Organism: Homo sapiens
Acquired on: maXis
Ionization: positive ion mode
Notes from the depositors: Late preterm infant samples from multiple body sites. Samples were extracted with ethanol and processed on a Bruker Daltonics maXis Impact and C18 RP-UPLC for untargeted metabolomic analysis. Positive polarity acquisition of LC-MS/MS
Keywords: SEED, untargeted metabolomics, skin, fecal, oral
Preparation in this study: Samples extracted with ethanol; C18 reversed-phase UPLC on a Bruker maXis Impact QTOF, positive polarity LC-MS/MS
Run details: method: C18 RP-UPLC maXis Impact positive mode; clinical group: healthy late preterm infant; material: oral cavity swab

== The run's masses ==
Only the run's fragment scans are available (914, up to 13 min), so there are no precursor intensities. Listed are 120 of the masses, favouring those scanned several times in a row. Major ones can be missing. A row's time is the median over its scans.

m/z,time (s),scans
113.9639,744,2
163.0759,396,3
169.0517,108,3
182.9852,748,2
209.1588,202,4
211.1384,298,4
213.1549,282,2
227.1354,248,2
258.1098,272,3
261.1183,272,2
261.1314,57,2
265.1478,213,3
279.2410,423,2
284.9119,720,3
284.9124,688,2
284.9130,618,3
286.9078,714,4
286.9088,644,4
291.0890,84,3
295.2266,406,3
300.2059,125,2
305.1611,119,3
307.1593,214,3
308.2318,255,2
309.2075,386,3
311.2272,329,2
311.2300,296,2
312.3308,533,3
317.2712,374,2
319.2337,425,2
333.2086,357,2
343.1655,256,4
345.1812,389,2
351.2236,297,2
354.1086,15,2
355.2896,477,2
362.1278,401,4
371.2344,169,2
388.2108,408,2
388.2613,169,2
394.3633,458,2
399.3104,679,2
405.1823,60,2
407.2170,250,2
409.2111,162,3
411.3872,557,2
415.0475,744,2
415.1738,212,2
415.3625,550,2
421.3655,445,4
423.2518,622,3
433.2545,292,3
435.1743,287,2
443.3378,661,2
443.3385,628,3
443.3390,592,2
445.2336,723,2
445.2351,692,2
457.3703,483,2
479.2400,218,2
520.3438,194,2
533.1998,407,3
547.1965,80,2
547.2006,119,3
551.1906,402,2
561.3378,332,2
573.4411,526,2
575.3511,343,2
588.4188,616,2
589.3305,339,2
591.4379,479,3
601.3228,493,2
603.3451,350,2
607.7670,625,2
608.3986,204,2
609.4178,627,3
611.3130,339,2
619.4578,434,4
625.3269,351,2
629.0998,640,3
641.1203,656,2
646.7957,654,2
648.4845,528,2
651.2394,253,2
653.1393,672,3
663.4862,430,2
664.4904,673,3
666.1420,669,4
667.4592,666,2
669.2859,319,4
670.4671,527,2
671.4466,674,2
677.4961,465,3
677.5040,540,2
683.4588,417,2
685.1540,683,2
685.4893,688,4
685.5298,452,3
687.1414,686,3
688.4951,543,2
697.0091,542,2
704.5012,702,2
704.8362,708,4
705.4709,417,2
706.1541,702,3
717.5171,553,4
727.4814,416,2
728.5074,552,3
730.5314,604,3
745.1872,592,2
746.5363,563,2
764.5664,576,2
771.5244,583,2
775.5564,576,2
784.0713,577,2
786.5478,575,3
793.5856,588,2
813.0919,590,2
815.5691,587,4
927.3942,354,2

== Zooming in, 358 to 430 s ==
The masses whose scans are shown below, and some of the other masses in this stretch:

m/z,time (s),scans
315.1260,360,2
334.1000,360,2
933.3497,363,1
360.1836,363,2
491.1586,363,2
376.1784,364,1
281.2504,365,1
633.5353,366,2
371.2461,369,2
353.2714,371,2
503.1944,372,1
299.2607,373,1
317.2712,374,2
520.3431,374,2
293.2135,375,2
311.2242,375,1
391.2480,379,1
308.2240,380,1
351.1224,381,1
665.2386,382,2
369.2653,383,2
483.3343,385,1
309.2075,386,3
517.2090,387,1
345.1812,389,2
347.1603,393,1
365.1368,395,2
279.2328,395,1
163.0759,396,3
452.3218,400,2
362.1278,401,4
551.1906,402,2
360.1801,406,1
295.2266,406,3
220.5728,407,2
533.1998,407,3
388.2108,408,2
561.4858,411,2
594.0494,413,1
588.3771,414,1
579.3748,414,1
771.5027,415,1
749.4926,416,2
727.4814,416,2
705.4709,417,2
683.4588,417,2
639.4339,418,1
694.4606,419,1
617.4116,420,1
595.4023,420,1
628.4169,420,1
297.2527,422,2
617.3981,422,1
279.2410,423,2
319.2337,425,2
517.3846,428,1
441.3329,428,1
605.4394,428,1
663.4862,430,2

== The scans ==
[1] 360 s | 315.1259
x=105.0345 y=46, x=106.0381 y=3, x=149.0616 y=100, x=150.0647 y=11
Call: Likely Diethylene glycol dibenzoate, O=C(OCCOCCOC(=O)c1ccccc1)c1ccccc1 or a close isomer (C18H18O5, [M+H]+).
Possible structures for C18H18O5 [M+H]+ (probability): 45% Diethylene glycol dibenzoate, O=C(OCCOCCOC(=O)c1ccccc1)c1ccccc1 | 55% something else
Peaks: 105.0345 C7H5O+ | 149.0616 C9H9O2+

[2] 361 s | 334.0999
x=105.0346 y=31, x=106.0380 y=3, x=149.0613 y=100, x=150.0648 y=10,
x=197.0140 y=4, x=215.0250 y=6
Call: No confident formula. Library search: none.

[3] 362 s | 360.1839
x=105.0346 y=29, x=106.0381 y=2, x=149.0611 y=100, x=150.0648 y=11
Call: Tentative composition C20H26NO5+.
Peaks: 105.0346 C7H5O+ | 149.0611 C9H9O2+

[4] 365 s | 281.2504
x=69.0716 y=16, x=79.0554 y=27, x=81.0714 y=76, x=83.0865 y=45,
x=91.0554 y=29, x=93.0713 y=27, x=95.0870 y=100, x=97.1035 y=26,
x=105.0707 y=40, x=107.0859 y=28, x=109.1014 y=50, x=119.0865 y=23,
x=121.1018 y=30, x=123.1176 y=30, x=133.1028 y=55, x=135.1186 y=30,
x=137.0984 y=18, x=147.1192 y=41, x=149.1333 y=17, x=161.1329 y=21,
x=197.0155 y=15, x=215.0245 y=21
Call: Tentative composition C18H33O2+.
Peaks: 69.0716 C5H9+ | 79.0554 C6H7+ | 81.0714 C6H9+ | 83.0865 C6H11+ | 91.0554 C7H7+ | 93.0713 C7H9+ | 95.0870 C7H11+ | 105.0707 C8H9+ | 107.0859 C8H11+ | 109.1014 C8H13+ | 119.0865 C9H11+ | 121.1018 C9H13+ | 123.1176 C9H15+ | 133.1028 C10H13+ | 135.1186 C10H15+ | 149.1333 C11H17+

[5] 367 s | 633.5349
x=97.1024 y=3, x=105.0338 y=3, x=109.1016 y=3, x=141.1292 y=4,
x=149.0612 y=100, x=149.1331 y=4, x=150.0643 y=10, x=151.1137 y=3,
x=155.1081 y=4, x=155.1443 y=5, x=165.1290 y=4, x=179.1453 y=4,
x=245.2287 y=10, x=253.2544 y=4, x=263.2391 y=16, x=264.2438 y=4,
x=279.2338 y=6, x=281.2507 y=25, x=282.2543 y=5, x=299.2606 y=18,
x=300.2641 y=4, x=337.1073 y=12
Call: Tentative composition C36H73O8+. This scan alone may not settle the call.
Peaks: 149.0612 C9H9O2+ | 155.1443 C10H19O+ | 245.2287 C18H29+ | 253.2544 C17H33O+ | 263.2391 C18H31O+ | 279.2338 C18H31O2+ | 281.2507 C18H33O2+ | 299.2606 C18H35O3+

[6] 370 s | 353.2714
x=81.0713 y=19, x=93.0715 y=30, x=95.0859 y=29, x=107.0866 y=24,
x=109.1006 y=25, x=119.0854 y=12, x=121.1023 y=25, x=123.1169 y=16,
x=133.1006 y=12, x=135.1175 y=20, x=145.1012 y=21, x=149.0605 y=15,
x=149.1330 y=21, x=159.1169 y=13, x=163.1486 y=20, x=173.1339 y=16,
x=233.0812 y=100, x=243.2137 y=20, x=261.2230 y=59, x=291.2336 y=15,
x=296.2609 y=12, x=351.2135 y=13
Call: The ion is C21H37O4+.
Peaks: 81.0713 C6H9+ | 93.0715 C7H9+ | 95.0859 C7H11+ | 107.0866 C8H11+ | 109.1006 C8H13+ | 119.0854 C9H11+ | 121.1023 C9H13+ | 123.1169 C9H15+ | 133.1006 C10H13+ | 135.1175 C10H15+ | 145.1012 C11H13+ | 149.0605 C9H9O2+ | 149.1330 C11H17+ | 159.1169 C12H15+ | 163.1486 C12H19+ | 173.1339 C13H17+ | 243.2137 C18H27+ | 261.2230 C18H29O+ (C3H8O3 lost) | 291.2336 C19H31O2+ (C2H6O2 lost)

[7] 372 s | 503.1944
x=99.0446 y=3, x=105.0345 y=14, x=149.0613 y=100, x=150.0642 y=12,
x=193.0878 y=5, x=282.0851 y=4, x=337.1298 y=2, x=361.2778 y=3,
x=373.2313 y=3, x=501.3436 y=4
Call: C26H31O10+; most likely C26H30O10 as [M+H]+. No structure assigned. This scan alone may not settle the call.
Possible structures for C26H30O10 [M+H]+ (probability): 20% O=C(CCC(=O)OCCOCCOC(=O)c1ccccc1)OCCOCCOC(=O)c1ccccc1 (in silico) | 80% something else
Peaks: 105.0345 C7H5O+ | 149.0613 C9H9O2+ | 193.0878 C11H13O3+

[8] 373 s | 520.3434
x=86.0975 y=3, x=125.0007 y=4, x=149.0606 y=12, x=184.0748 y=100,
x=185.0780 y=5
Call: C26H51NO7P+; most likely C26H50NO7P as [M+H]+. No structure assigned.
Peaks: 149.0606 C9H9O2+

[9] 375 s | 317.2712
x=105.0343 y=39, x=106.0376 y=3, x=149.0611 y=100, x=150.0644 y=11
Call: C18H37O4+; most likely C18H36O4 as [M+H]+. No structure assigned.

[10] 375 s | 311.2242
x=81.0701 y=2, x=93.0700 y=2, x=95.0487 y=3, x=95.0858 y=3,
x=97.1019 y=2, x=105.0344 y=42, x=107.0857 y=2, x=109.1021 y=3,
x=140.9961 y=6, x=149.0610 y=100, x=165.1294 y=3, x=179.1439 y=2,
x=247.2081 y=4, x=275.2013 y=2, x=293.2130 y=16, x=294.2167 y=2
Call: The ion is C18H31O4+. This scan alone may not settle the call.
Peaks: 105.0344 C7H5O+ | 149.0610 C9H9O2+ | 247.2081 C17H27O+ (CH2O2 + H2O lost) | 293.2130 C18H29O3+ (H2O lost)

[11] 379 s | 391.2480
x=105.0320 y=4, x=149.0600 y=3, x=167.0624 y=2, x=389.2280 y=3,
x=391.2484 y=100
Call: A weak lead: MG 18:3;O, C21H36O5, [M+Na]+. Another ion of the same compound would help confirm this.
Peaks: 149.0600 C9H9O2+ | 391.2484 C21H36NaO5+ precursor

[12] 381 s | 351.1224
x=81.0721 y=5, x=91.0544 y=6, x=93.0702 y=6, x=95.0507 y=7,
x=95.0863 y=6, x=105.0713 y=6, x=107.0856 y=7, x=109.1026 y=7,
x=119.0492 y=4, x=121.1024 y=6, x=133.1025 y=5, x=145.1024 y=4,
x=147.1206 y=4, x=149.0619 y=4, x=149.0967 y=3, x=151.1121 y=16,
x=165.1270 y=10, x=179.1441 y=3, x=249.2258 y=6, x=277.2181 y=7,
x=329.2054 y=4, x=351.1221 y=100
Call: The ion is C21H19O5+. This scan alone may not settle the call.

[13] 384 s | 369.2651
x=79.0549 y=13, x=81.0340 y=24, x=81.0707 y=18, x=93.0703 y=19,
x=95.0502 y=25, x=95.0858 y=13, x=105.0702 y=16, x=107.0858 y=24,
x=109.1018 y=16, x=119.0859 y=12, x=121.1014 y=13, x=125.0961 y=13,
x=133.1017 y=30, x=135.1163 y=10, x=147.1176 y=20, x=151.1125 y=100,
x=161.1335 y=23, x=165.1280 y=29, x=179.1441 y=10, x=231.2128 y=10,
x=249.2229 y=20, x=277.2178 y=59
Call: Elutes with scan 11, and the two masses fit one molecule, C21H36O5, as [M+Na]+ there and [M+H]+ here. Probably MG 18:3;O, C21H36O5, as [M+H]+.
Peaks: 79.0549 C6H7+ | 81.0340 C5H5O+ | 81.0707 C6H9+ | 93.0703 C7H9+ | 95.0502 C6H7O+ | 95.0858 C7H11+ | 105.0702 C8H9+ | 107.0858 C8H11+ | 109.1018 C8H13+ | 119.0859 C9H11+ | 121.1014 C9H13+ | 125.0961 C8H13O+ | 133.1017 C10H13+ | 135.1163 C10H15+ | 147.1176 C11H15+ | 151.1125 C10H15O+ | 161.1335 C12H17+ | 165.1280 C11H17O+ | 179.1441 C12H19O+ | 231.2128 C17H27+ | 249.2229 C17H29O+ | 277.2178 C18H29O2+ (C3H8O3 lost)

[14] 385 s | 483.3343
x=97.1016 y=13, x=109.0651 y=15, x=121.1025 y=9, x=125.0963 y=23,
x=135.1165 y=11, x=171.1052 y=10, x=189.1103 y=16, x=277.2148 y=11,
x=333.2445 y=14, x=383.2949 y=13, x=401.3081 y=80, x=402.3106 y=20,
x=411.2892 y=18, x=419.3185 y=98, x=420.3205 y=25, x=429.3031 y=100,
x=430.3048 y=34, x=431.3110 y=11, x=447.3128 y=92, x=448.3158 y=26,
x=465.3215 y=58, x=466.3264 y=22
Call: C27H47O7+; most likely C27H46O7 as [M+H]+. No structure assigned.
Peaks: 97.1016 C7H13+ | 109.0651 C7H9O+ | 121.1025 C9H13+ | 125.0963 C8H13O+ | 135.1165 C10H15+ | 189.1103 C9H17O4+ | 277.2148 C18H29O2+ | 333.2445 C21H33O3+ | 383.2949 C26H39O2+ | 401.3081 C26H41O3+ | 411.2892 C27H39O3+ | 419.3185 C26H43O4+ (CH2O2 + H2O lost) | 429.3031 C27H41O4+ (3 H2O lost) | 447.3128 C27H43O5+ (2 H2O lost) | 465.3215 C27H45O6+ (H2O lost)

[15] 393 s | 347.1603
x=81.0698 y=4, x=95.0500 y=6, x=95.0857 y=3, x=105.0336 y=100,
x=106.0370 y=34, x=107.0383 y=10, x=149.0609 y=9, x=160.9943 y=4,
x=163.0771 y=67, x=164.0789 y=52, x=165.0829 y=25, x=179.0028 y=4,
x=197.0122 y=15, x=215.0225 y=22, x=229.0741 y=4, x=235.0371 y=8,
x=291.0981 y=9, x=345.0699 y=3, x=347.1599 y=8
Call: Tentative composition C14H29NaO6P+. This scan alone may not settle the call.
Peaks: 95.0500 C6H7O+ | 105.0336 C7H5O+ | 149.0609 C9H9O2+ | 163.0771 C10H11O2+ | 235.0371 C6H13NaO6P+ | 291.0981 C10H21NaO6P+ (C4H8 lost) | 347.1599 C14H29NaO6P+ precursor

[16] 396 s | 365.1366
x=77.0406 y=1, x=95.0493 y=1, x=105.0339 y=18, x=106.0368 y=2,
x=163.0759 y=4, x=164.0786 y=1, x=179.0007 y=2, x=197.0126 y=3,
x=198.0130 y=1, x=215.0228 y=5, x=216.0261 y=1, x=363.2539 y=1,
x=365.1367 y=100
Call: [M+Na]+ of C20H22O5; best candidate, uncertain: Di(propylene glycol) dibenzoate, CC(COCC(C)OC(=O)c1ccccc1)OC(=O)c1ccccc1. Likely class: Benzene and substituted derivatives.
Possible structures for C20H22O5 [M+Na]+ (probability): 55% Di(propylene glycol) dibenzoate, CC(COCC(C)OC(=O)c1ccccc1)OC(=O)c1ccccc1 | 16% 2-(2-benzoyloxypropoxy)propyl benzoate, CC(COC(=O)c1ccccc1)OCC(C)OC(=O)c1ccccc1 | 7% 2-(1-benzoyloxypropan-2-yloxy)propyl benzoate, CC(COC(=O)c1ccccc1)OC(C)COC(=O)c1ccccc1 | 22% something else
Peaks: 95.0493 C6H7O+ | 105.0339 C7H5O+ | 163.0759 C10H11O2+ | 365.1367 C20H22NaO5+ precursor

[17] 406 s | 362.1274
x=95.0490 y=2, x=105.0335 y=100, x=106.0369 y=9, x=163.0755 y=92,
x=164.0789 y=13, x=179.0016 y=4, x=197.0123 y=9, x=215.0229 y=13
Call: Formula candidates: C17H21N3O4P+, score 0.12. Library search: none.

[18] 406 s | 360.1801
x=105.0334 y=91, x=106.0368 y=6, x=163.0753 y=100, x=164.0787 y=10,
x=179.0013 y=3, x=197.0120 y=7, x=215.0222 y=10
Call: [M+NH4]+ of C20H22O5; best candidate, uncertain: Di(propylene glycol) dibenzoate, CC(COCC(C)OC(=O)c1ccccc1)OC(=O)c1ccccc1.
Possible structures for C20H22O5 [M+NH4]+ (probability): 62% Di(propylene glycol) dibenzoate, CC(COCC(C)OC(=O)c1ccccc1)OC(=O)c1ccccc1 | 14% 2-(2-benzoyloxypropoxy)propyl benzoate, CC(COC(=O)c1ccccc1)OCC(C)OC(=O)c1ccccc1 | 6% 2-(1-benzoyloxypropan-2-yloxy)propyl benzoate, CC(COC(=O)c1ccccc1)OC(C)COC(=O)c1ccccc1 | 4% 3-(3-benzoyloxypropoxy)propyl benzoate, O=C(OCCCOCCCOC(=O)c1ccccc1)c1ccccc1 | 14% something else
Peaks: 105.0334 C7H5O+ | 163.0753 C10H11O2+

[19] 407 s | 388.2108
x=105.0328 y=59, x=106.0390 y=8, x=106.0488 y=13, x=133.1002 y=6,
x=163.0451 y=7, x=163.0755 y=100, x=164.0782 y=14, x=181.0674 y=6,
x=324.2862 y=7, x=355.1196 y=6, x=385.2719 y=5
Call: Tentative composition C22H30NO5+.
Peaks: 105.0328 C7H5O+ | 133.1002 C10H13+ | 163.0755 C10H11O2+

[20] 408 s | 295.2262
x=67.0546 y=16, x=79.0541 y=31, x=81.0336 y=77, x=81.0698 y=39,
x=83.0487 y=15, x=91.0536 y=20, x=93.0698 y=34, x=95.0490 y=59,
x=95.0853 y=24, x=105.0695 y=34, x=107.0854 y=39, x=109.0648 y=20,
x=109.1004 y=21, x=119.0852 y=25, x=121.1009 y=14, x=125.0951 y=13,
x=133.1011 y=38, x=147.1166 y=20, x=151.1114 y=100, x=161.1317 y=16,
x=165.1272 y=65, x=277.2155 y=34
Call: Probably FA 18:3;O, C18H30O3, as [M+H]+.
Peaks: 67.0546 C5H7+ | 79.0541 C6H7+ | 81.0336 C5H5O+ | 81.0698 C6H9+ | 83.0487 C5H7O+ | 91.0536 C7H7+ | 93.0698 C7H9+ | 95.0490 C6H7O+ | 95.0853 C7H11+ | 105.0695 C8H9+ | 107.0854 C8H11+ | 109.0648 C7H9O+ | 109.1004 C8H13+ | 119.0852 C9H11+ | 121.1009 C9H13+ | 125.0951 C8H13O+ | 133.1011 C10H13+ | 147.1166 C11H15+ | 151.1114 C10H15O+ | 161.1317 C12H17+ | 165.1272 C11H17O+ | 277.2155 C18H29O2+ (H2O lost)

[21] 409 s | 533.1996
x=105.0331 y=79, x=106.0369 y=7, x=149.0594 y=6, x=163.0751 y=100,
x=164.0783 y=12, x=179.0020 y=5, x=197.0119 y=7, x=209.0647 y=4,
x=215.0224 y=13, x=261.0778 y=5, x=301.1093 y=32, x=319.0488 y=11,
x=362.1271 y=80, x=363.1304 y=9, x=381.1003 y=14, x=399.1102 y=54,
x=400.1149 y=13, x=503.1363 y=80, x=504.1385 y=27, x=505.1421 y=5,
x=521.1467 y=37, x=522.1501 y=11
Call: Tentative composition C26H26FN8O4+. The call may need more than this one scan.
Possible structures for C26H25FN8O4 [M+H]+ (probability): 50% C#CCN(Cc1cc2c(=O)[nH]c(C)nc2cc1C)c1ccc(C(=O)NC(CCc2nn[nH]n2)C(=O)O)c(F)c1 | 50% something else

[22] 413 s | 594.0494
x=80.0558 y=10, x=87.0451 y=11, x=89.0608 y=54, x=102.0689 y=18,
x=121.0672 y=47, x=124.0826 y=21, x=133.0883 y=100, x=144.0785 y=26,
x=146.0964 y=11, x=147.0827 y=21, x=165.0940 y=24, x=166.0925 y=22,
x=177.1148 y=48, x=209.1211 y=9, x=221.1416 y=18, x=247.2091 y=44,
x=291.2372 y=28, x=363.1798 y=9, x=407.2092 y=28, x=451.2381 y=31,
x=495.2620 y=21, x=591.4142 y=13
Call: Fragments with one fitting formula: 89.0608 C4H9O2+, 87.0451 C4H7O2+. No confident formula. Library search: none.

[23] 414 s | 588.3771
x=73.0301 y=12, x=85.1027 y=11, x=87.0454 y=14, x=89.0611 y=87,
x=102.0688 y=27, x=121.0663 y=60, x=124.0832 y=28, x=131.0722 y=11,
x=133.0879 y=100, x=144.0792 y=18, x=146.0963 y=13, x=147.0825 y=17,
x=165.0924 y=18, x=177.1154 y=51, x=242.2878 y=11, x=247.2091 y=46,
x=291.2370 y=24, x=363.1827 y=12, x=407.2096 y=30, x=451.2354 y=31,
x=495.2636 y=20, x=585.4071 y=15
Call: Fragments with one fitting formula: 89.0611 C4H9O2+, 87.0454 C4H7O2+, 85.1027 C6H13+, 73.0301 C3H5O2+. No confident formula. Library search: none.

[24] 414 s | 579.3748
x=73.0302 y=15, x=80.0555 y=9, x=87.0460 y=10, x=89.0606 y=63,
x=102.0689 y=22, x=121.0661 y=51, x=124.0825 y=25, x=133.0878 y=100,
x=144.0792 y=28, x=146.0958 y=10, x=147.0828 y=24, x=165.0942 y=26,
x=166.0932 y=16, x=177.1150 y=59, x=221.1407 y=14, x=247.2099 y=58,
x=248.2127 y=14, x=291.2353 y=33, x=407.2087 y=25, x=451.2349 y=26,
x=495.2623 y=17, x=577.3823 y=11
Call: Fragments with one fitting formula: 89.0606 C4H9O2+, 87.0460 C4H7O2+, 73.0302 C3H5O2+. No confident formula. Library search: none.

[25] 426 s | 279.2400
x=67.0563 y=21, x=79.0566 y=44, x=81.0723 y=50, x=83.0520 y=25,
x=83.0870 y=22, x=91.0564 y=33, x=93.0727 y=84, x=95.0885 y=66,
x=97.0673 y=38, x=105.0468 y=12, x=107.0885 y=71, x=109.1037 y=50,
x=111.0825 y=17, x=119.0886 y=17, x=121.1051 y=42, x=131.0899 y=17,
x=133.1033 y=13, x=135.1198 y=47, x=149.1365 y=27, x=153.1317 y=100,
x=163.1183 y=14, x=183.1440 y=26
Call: Fragments with one fitting formula: 83.0870 C6H11+. No confident formula. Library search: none.

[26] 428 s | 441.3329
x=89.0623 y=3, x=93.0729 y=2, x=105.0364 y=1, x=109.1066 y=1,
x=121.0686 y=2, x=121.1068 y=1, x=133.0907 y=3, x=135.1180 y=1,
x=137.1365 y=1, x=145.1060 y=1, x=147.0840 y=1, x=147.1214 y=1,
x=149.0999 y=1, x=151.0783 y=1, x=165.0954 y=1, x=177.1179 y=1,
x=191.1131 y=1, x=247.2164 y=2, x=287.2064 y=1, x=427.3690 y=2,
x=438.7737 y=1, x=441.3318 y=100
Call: Tentative composition C24H45N2O5+. This scan alone may not settle the call.

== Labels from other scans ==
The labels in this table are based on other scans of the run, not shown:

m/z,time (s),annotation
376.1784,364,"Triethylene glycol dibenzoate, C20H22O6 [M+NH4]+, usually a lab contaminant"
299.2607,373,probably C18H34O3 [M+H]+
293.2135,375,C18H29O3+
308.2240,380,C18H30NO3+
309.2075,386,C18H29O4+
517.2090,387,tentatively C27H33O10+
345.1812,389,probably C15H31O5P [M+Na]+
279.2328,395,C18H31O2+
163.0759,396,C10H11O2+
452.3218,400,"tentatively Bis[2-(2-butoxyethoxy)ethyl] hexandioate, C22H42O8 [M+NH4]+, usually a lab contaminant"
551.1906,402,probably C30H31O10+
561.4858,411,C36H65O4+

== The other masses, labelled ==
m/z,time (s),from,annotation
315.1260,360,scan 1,"likely Diethylene glycol dibenzoate or an isomer, C18H18O5 [M+H]+, usually a lab contaminant"
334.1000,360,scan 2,unlabelled
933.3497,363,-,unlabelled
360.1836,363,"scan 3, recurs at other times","tentatively C20H26NO5+ (perhaps background, or a peak's tail)"
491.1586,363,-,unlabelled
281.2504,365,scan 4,tentatively C18H33O2+
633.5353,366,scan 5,tentatively C36H73O8+
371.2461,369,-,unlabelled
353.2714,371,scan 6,C21H37O4+
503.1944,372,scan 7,probably C26H30O10 [M+H]+
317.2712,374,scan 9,probably C18H36O4 [M+H]+
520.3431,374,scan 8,probably C26H50NO7P [M+H]+
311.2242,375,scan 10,probably C18H31O4+
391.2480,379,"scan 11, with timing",probably [M+Na]+ of the molecule that gives 369.2653 (likely MG 18:3;O)
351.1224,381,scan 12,probably C21H19O5+
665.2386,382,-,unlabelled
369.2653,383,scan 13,"likely MG 18:3;O, C21H36O5 [M+H]+"
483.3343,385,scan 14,probably C27H46O7 [M+H]+
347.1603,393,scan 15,tentatively C14H29NaO6P+
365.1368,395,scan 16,"tentatively Di(propylene glycol) dibenzoate, C20H22O5 [M+Na]+, usually a lab contaminant"
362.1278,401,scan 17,unlabelled
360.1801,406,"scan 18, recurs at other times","tentatively Di(propylene glycol) dibenzoate, C20H22O5 [M+NH4]+, usually a lab contaminant (perhaps background, or a peak's tail)"
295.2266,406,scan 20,"likely FA 18:3;O, C18H30O3 [M+H]+"
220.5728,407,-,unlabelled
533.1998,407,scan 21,tentatively C26H26FN8O4+
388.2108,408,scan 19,tentatively C22H30NO5+
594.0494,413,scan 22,unlabelled
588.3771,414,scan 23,unlabelled
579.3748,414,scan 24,unlabelled
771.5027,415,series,"probably an ethoxylated polymer, in a series with steps of C2H4O"
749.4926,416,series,"probably an ethoxylated polymer, in a series with steps of C2H4O"
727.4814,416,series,"probably an ethoxylated polymer, in a series with steps of C2H4O"
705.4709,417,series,"probably an ethoxylated polymer, in a series with steps of C2H4O"
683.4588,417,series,"probably an ethoxylated polymer, in a series with steps of C2H4O"
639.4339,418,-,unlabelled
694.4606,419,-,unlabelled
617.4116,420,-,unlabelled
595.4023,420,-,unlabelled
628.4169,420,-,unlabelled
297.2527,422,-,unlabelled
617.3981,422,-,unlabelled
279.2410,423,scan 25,unlabelled
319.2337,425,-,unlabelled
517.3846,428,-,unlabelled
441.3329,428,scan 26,tentatively C24H45N2O5+
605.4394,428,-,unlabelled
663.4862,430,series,"probably an ethoxylated polymer, in a series with steps of C2H4O"

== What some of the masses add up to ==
- At 383 s, 2 masses probably come from one molecule, likely MG 18:3;O (C21H36O5): 369.2653 [M+H]+ and 391.2480 [M+Na]+.